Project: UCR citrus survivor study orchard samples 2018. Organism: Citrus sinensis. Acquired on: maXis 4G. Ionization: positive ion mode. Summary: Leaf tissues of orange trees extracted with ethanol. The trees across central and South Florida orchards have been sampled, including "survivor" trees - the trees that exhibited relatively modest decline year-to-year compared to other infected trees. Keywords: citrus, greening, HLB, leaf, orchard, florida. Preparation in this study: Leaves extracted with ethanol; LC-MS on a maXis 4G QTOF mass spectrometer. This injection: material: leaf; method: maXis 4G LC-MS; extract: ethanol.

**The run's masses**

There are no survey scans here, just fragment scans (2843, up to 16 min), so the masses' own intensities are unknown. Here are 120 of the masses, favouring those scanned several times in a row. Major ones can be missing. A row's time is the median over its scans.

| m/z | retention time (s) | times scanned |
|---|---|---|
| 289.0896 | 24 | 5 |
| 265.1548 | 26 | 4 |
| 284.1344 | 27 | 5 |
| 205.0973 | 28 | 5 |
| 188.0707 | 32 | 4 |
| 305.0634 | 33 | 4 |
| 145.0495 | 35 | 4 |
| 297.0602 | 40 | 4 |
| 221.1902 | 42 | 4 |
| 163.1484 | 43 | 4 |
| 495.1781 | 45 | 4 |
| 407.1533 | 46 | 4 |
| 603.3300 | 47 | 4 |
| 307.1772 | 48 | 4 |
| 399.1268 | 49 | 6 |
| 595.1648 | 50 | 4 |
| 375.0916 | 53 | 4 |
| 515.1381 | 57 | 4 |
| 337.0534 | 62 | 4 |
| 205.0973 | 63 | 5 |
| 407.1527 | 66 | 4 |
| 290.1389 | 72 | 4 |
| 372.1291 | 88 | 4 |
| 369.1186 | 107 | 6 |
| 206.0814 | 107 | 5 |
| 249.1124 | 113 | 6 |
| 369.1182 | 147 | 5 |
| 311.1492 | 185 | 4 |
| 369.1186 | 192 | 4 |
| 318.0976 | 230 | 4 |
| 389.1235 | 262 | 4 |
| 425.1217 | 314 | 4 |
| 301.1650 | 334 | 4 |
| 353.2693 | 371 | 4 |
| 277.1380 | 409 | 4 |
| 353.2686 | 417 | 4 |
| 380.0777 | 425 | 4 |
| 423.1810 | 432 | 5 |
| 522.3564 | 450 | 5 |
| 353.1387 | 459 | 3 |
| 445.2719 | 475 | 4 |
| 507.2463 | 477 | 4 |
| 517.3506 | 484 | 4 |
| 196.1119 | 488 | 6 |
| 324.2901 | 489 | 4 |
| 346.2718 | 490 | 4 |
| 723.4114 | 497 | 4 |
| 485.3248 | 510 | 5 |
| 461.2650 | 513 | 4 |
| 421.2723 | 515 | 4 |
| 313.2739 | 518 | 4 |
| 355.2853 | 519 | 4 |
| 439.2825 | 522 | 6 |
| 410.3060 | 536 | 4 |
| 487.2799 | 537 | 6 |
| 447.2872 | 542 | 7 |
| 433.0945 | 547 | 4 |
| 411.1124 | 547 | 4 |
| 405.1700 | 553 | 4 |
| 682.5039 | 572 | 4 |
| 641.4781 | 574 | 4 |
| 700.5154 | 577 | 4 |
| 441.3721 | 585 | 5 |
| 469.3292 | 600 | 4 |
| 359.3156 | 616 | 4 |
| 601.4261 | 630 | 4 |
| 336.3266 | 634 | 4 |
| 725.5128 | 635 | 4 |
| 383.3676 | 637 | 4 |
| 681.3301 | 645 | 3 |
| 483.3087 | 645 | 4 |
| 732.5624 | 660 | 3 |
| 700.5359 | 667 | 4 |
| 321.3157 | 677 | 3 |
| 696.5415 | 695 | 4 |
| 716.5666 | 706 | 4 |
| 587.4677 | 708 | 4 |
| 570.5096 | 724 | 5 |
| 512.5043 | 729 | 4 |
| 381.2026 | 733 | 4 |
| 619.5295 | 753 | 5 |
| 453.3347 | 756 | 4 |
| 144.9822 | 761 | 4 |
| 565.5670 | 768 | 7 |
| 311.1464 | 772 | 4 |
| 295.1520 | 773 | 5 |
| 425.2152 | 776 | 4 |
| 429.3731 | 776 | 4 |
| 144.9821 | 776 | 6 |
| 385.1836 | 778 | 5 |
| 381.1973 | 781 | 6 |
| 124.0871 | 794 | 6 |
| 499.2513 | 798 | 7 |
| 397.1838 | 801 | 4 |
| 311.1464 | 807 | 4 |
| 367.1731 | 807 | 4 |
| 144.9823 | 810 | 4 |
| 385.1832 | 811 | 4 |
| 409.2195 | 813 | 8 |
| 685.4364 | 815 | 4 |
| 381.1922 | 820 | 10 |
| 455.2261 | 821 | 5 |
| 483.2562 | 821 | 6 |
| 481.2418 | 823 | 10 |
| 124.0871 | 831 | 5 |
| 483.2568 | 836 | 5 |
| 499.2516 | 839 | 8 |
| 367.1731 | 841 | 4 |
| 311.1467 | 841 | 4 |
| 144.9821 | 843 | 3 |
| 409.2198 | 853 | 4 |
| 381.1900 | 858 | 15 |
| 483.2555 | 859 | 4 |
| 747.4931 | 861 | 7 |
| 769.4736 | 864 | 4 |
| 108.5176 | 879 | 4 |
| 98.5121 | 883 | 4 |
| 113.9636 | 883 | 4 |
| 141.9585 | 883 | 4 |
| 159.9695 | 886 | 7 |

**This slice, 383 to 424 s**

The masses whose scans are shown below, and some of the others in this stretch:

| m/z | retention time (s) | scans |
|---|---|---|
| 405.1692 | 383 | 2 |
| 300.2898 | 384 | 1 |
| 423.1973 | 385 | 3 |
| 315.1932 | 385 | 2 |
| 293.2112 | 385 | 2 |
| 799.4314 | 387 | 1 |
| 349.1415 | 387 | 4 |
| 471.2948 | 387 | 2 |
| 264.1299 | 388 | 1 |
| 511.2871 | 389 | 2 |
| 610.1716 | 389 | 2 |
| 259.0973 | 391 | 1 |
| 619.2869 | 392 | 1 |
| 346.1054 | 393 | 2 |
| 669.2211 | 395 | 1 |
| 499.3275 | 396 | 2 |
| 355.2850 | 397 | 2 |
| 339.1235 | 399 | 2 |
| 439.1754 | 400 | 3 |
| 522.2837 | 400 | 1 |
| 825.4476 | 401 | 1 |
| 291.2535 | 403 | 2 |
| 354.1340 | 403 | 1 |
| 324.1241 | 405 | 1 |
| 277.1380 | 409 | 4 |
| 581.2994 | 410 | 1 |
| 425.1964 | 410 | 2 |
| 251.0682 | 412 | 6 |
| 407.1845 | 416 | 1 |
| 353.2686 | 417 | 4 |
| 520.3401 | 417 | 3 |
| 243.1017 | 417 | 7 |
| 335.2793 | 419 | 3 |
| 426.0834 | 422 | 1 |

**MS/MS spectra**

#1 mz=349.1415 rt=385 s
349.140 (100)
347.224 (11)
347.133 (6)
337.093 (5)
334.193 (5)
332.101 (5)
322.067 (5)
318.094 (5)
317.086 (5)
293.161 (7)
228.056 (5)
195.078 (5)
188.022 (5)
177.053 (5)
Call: The ion is C20H22NaO4+. Another ion of the same compound would help confirm this.

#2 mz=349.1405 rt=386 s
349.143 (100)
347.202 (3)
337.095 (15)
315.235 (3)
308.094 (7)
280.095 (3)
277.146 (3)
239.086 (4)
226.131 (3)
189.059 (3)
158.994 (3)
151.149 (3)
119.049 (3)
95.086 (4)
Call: The ion is C20H22NaO4+. Another ion of the same compound would help confirm this.

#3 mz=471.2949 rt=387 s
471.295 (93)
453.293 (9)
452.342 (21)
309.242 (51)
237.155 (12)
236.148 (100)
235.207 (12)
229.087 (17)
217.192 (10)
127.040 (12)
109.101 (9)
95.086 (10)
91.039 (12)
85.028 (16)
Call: Possibly a dimer of the ion at 236.148. Neutral losses: C6H10O5 to 309.242. Fragments with one fitting formula: 127.040 C6H7O3+, 109.101 C8H13+, 95.086 C7H11+, 91.039 C3H7O3+. No confident formula. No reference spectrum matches.

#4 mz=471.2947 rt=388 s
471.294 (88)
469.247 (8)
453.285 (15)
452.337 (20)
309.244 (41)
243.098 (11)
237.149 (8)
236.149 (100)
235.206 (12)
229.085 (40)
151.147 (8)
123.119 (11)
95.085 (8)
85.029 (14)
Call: Possibly a dimer of the ion at 236.149. Neutral losses: H2O to 453.285. Fragments with one fitting formula: 95.085 C7H11+, 85.029 C4H5O2+. No confident formula. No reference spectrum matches.

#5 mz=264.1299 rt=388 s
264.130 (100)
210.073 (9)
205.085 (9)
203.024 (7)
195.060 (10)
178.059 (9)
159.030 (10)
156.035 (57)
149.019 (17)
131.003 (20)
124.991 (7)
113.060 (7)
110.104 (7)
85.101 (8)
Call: Fragments with one fitting formula: 113.060 C6H9O2+. No confident formula. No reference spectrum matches.

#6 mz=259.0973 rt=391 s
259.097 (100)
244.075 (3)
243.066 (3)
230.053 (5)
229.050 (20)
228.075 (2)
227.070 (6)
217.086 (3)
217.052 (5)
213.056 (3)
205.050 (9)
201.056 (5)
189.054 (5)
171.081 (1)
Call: Ion formula probably C15H15O4+. A better scan would help confirm this. (p = 0.82).
Chance of each structure for C15H14O4 [M+H]+: 5-Methoxyseselin, COc1cc2c(c3oc(=O)ccc13)C=CC(C)(C)O2 0.17; Alloxanthoxyletin, COc1cc2oc(=O)ccc2c2c1C=CC(C)(C)O2 0.06; Ptaeroxylin, CC1=CCc2c(cc3oc(C)cc(=O)c3c2O)OC1 0.03; other 0.74
Peaks: 259.097: C15H15O4+ (precursor); 229.050: C13H9O4+ loss of C2H6; 227.070: C14H11O3+ loss of CH4O; 217.086: C13H13O3+ loss of C2H2O; 205.050: C11H9O4+ loss of C4H6; 201.056: C12H9O3+ loss of C3H6O; 189.054: C11H9O3+ loss of C4H6O; 171.081: C12H11O+ loss of C3H4O3

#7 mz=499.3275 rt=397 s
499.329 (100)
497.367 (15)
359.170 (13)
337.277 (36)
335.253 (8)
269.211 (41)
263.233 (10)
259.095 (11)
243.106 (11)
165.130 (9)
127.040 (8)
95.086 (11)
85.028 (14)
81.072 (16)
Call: Ion formula probably C27H47O8+.

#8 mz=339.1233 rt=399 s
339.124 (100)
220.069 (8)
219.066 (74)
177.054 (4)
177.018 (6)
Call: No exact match. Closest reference: Isobavachromene, CC1(C)C=Cc2c(ccc(C(=O)C=Cc3ccc(O)cc3)c2O)O1 ([M+H]+ 323.1278), shifted by +15.9949 (+O). (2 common, 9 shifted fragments) Likely C20H18O5, observed as [M+H]+. Reads as an extra oxygen (hydroxylated or oxidized form). Treat the relationship as a lead only.
Peaks: 339.124: C20H19O5+ (precursor); 219.066: C12H11O4+ loss of C8H8O; 177.054: C10H9O3+ loss of C10H10O2; 177.018: C9H5O4+ loss of C11H14O

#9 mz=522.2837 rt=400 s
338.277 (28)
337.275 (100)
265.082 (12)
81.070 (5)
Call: The ion is C24H45NO9P+. (p = 0.99). Likely class: Glycerophospholipids.
Peaks: 337.275: C21H37O3+ loss of C3H8NO6P; 265.082: C10H18O6P+; 81.070: C6H9+

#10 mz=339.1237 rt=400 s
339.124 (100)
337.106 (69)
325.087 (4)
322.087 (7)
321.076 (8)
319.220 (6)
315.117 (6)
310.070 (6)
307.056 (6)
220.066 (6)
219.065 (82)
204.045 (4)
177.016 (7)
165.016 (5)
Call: Ion C20H19O5+, likely [M+H]+ of C20H18O5; structure open. A better scan would help confirm this. (p = 0.92).
Chance of each structure for C20H18O5 [M+H]+: CC1(C)C=Cc2c(cc(O)c(C(=O)C=Cc3ccc(O)cc3)c2O)O1 0.08; CC1(C)C=Cc2c(cc(O)c3c2OC(c2ccc(O)cc2)CC3=O)O1 0.03; other 0.89
Peaks: 339.124: C20H19O5+ (precursor); 219.065: C12H11O4+ loss of C8H8O

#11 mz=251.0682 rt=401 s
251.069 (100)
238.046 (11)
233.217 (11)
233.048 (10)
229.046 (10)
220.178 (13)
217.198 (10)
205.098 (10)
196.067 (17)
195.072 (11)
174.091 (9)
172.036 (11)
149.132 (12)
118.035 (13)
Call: The ion is C14H12NaO3+. Another ion of the same compound would help confirm this.

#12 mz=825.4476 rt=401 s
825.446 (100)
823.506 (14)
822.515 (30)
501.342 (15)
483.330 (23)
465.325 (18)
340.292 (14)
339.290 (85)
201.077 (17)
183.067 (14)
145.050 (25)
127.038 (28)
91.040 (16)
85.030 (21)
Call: Neutral losses: C12H20O10 to 501.342. No confident formula. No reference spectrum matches.

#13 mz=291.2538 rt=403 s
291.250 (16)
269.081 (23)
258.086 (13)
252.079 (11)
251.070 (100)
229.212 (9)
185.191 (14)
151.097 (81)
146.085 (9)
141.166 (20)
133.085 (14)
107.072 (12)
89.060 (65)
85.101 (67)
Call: Ion C16H35O4+, likely [M+H]+ of C16H34O4; structure open. (p = 0.93).
Chance of each structure for C16H34O4 [M+H]+: 2-[2-(2-decoxyethoxy)ethoxy]ethanol, CCCCCCCCCCOCCOCCOCCO 0.15; other 0.85
Peaks: 291.250: C16H35O4+ (precursor); 185.191: C12H25O+ loss of C4H10O3; 151.097: C6H15O4+ loss of C10H20; 85.101: C6H13+

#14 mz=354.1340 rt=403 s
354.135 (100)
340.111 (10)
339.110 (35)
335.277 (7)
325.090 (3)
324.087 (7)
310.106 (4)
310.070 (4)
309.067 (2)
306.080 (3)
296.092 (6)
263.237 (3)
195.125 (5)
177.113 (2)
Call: The ion is C20H20NO5+. (p = 0.99).
Peaks: 354.135: C20H20NO5+ (precursor); 339.110: C19H17NO5+•; 324.087: C18H14NO5+ loss of C2H6; 310.106: C18H16NO4+ loss of C2H4O; 310.070: C17H12NO5+ loss of C3H8; 296.092: C17H14NO4+ loss of C3H6O

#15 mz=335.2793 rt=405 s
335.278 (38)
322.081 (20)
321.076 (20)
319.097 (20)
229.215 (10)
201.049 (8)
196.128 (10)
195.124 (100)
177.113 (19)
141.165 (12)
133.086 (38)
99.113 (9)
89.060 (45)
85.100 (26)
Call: Ion C18H39O5+, likely [M+H]+ of C18H38O5; structure open. A better scan would help confirm this. (p = 0.78).
Chance of each structure for C18H38O5 [M+H]+: 2-[2-[2-(2-decoxyethoxy)ethoxy]ethoxy]ethanol, CCCCCCCCCCOCCOCCOCCOCCO 0.27; 2-[2-[2-[2-(3-methylnonoxy)ethoxy]ethoxy]ethoxy]ethanol, CCCCCCC(C)CCOCCOCCOCCOCCO 0.03; 2-[2-[2-[2-(2-methylnonoxy)ethoxy]ethoxy]ethoxy]ethanol, CCCCCCCC(C)COCCOCCOCCOCCO 0.03; other 0.67
Peaks: 335.278: C18H39O5+ (precursor); 195.124: C8H19O5+ loss of C10H20; 85.100: C6H13+

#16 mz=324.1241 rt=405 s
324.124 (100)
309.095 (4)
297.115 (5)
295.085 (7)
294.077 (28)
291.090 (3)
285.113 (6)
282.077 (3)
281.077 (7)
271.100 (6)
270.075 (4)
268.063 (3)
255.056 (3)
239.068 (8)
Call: Ion formula probably C19H18NO4+. A better scan would help confirm this. (p = 0.73).
Peaks: 324.124: C19H18NO4+ (precursor); 295.085: C17H13NO4+•; 294.077: C17H12NO4+ loss of C2H6; 291.090: C18H13NO3+•; 285.113: C17H17O4+ loss of C2HN; 282.077: C16H12NO4+ loss of C3H6; 271.100: C19H13NO+•; 270.075: C15H12NO4+ loss of C4H6

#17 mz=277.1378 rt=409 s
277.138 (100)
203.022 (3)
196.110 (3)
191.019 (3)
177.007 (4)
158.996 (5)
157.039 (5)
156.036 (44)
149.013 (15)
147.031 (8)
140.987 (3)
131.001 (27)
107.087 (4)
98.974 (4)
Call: No confident formula. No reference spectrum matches.

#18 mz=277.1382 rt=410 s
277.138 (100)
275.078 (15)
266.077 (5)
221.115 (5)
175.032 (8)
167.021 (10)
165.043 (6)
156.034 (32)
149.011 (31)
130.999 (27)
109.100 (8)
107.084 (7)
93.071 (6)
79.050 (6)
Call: No confident formula. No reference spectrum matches.

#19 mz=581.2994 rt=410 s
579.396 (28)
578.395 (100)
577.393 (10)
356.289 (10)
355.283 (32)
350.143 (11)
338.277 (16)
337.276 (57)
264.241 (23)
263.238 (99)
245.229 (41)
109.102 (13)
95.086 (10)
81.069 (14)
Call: Ion formula probably C27H49O11S+.

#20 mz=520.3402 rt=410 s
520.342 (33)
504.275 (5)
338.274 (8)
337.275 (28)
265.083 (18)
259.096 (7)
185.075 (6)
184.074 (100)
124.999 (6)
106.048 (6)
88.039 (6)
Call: Tentatively the lipid LPC 18:2 (C26H50NO7P, [M+H]+). (p = 0.58).
Peaks: 520.342: C26H51NO7P+ (precursor); 337.275: C21H37O3+ loss of C5H14NO4P; 265.083: C10H18O6P+; 259.096: C15H15O4+; 184.074: C5H15NO4P+; 124.999: C2H6O4P+; 88.039: C3H6NO2+

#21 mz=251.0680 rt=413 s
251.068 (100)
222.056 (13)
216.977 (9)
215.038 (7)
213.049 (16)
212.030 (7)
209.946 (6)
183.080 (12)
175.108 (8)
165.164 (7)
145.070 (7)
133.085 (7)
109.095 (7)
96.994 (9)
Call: The ion is C14H12NaO3+. Another ion of the same compound would help confirm this.

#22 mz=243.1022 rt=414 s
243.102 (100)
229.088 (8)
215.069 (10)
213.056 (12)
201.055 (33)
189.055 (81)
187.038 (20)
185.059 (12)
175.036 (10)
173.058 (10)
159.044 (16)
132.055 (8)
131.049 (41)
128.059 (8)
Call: The ion is C15H15O3+. A better scan would help confirm this. (p = 0.97).
Chance of each structure for C15H16O4 [M+H-H2O]+: Auraptenol, C=C(C)C(O)Cc1c(OC)ccc2ccc(=O)oc12 0.12; Micromarin F, COc1ccc2ccc(=O)oc2c1CC=C(C)CO 0.08; other 0.80
Peaks: 243.102: C15H15O3+ (precursor); 213.056: C13H9O3+ loss of C2H6; 201.055: C12H9O3+ loss of C3H6; 189.055: C11H9O3+ loss of C4H6; 187.038: C11H7O3+ loss of C4H8; 159.044: C10H7O2+ loss of C5H8O; 131.049: C9H7O+ loss of C6H8O2

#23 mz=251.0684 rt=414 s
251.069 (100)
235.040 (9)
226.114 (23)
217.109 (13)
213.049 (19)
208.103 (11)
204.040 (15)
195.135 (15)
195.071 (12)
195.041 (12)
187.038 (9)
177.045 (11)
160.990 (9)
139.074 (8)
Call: The ion is C14H12NaO3+. Another ion of the same compound would help confirm this.

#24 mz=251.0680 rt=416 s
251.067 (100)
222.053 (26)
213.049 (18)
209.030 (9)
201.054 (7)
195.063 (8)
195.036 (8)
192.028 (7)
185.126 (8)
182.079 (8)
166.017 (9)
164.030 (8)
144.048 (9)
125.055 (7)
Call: The ion is C14H12NaO3+. Another ion of the same compound would help confirm this.

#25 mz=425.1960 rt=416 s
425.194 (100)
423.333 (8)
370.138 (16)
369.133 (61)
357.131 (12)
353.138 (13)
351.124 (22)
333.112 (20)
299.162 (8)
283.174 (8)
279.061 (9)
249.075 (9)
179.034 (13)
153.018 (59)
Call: Ion C25H29O6+, likely [M+H]+ of C25H28O6; structure open. (p = 0.95).
Peaks: 425.194: C25H29O6+ (precursor); 369.133: C21H21O6+ loss of C4H8; 353.138: C21H21O5+ loss of C4H8O; 351.124: C21H19O5+ loss of C4H10O; 249.075: C13H13O5+ loss of C12H16O; 179.034: C9H7O4+; 153.018: C7H5O4+

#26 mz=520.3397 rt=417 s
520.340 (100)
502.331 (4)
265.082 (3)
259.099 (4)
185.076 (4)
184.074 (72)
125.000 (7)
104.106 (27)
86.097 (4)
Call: LPC 18:2, C26H50NO7P, [M+H]+; lysophosphatidylcholine by its class-specific fragments.
Peaks: 520.340: C26H51NO7P+ (precursor); 502.331: C26H49NO6P+ loss of H2O; 265.082: C10H18O6P+; 184.074: C5H15NO4P+; 125.000: C2H6O4P+; 104.106: C5H14NO+; 86.097: C5H12N+

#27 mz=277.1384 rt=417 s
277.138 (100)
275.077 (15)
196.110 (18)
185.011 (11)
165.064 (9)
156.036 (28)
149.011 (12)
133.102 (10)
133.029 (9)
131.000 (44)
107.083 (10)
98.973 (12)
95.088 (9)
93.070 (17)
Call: Fragments with one fitting formula: 133.102 C10H13+, 93.070 C7H9+. No confident formula. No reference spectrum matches.

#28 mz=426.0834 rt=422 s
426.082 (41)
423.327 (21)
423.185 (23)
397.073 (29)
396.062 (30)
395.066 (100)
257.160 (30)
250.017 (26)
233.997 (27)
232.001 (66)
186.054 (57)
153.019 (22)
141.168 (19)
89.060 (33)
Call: Fragments with one fitting formula: 89.060 C4H9O2+. Possible markers: 89.060 (polyethylene glycol unit). No confident formula. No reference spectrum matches.

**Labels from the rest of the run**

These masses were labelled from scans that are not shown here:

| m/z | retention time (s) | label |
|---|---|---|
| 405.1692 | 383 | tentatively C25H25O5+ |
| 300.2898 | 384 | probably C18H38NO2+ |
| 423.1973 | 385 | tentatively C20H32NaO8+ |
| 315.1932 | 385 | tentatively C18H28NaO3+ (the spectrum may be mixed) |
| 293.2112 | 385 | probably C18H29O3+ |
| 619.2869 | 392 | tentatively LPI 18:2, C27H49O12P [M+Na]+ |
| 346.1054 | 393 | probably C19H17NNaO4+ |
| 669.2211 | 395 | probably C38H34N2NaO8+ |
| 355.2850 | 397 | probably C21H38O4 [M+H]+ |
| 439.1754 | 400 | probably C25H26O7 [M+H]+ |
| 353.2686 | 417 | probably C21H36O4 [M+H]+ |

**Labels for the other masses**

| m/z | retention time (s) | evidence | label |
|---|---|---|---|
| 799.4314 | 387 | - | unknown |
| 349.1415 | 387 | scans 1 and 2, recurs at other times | probably C20H22NaO4+ (perhaps background, or a peak's tail) |
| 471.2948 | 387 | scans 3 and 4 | unknown |
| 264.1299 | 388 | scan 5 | unknown |
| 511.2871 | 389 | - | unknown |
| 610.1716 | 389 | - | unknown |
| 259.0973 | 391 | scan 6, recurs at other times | tentatively C15H15O4+ (perhaps background, or a peak's tail) |
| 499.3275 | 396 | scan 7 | tentatively C27H47O8+ |
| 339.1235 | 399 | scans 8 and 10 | probably C20H18O5 [M+H]+ |
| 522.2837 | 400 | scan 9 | C24H45NO9P+ |
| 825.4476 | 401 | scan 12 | unknown |
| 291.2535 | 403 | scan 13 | probably C16H34O4 [M+H]+ |
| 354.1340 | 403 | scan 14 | C20H20NO5+ |
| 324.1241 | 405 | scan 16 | tentatively C19H18NO4+ |
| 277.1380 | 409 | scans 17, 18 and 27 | unknown |
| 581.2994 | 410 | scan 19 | tentatively C27H49O11S+ |
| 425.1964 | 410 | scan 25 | probably C25H28O6 [M+H]+ |
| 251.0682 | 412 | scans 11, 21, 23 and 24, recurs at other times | probably C14H12NaO3+ (perhaps background, or a peak's tail) |
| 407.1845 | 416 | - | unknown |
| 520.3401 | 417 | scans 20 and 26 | LPC 18:2, C26H50NO7P [M+H]+ |
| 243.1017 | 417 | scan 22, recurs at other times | probably C15H15O3+ (perhaps background, or a peak's tail) |
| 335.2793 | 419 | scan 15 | probably C18H38O5 [M+H]+ |
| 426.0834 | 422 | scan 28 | unknown |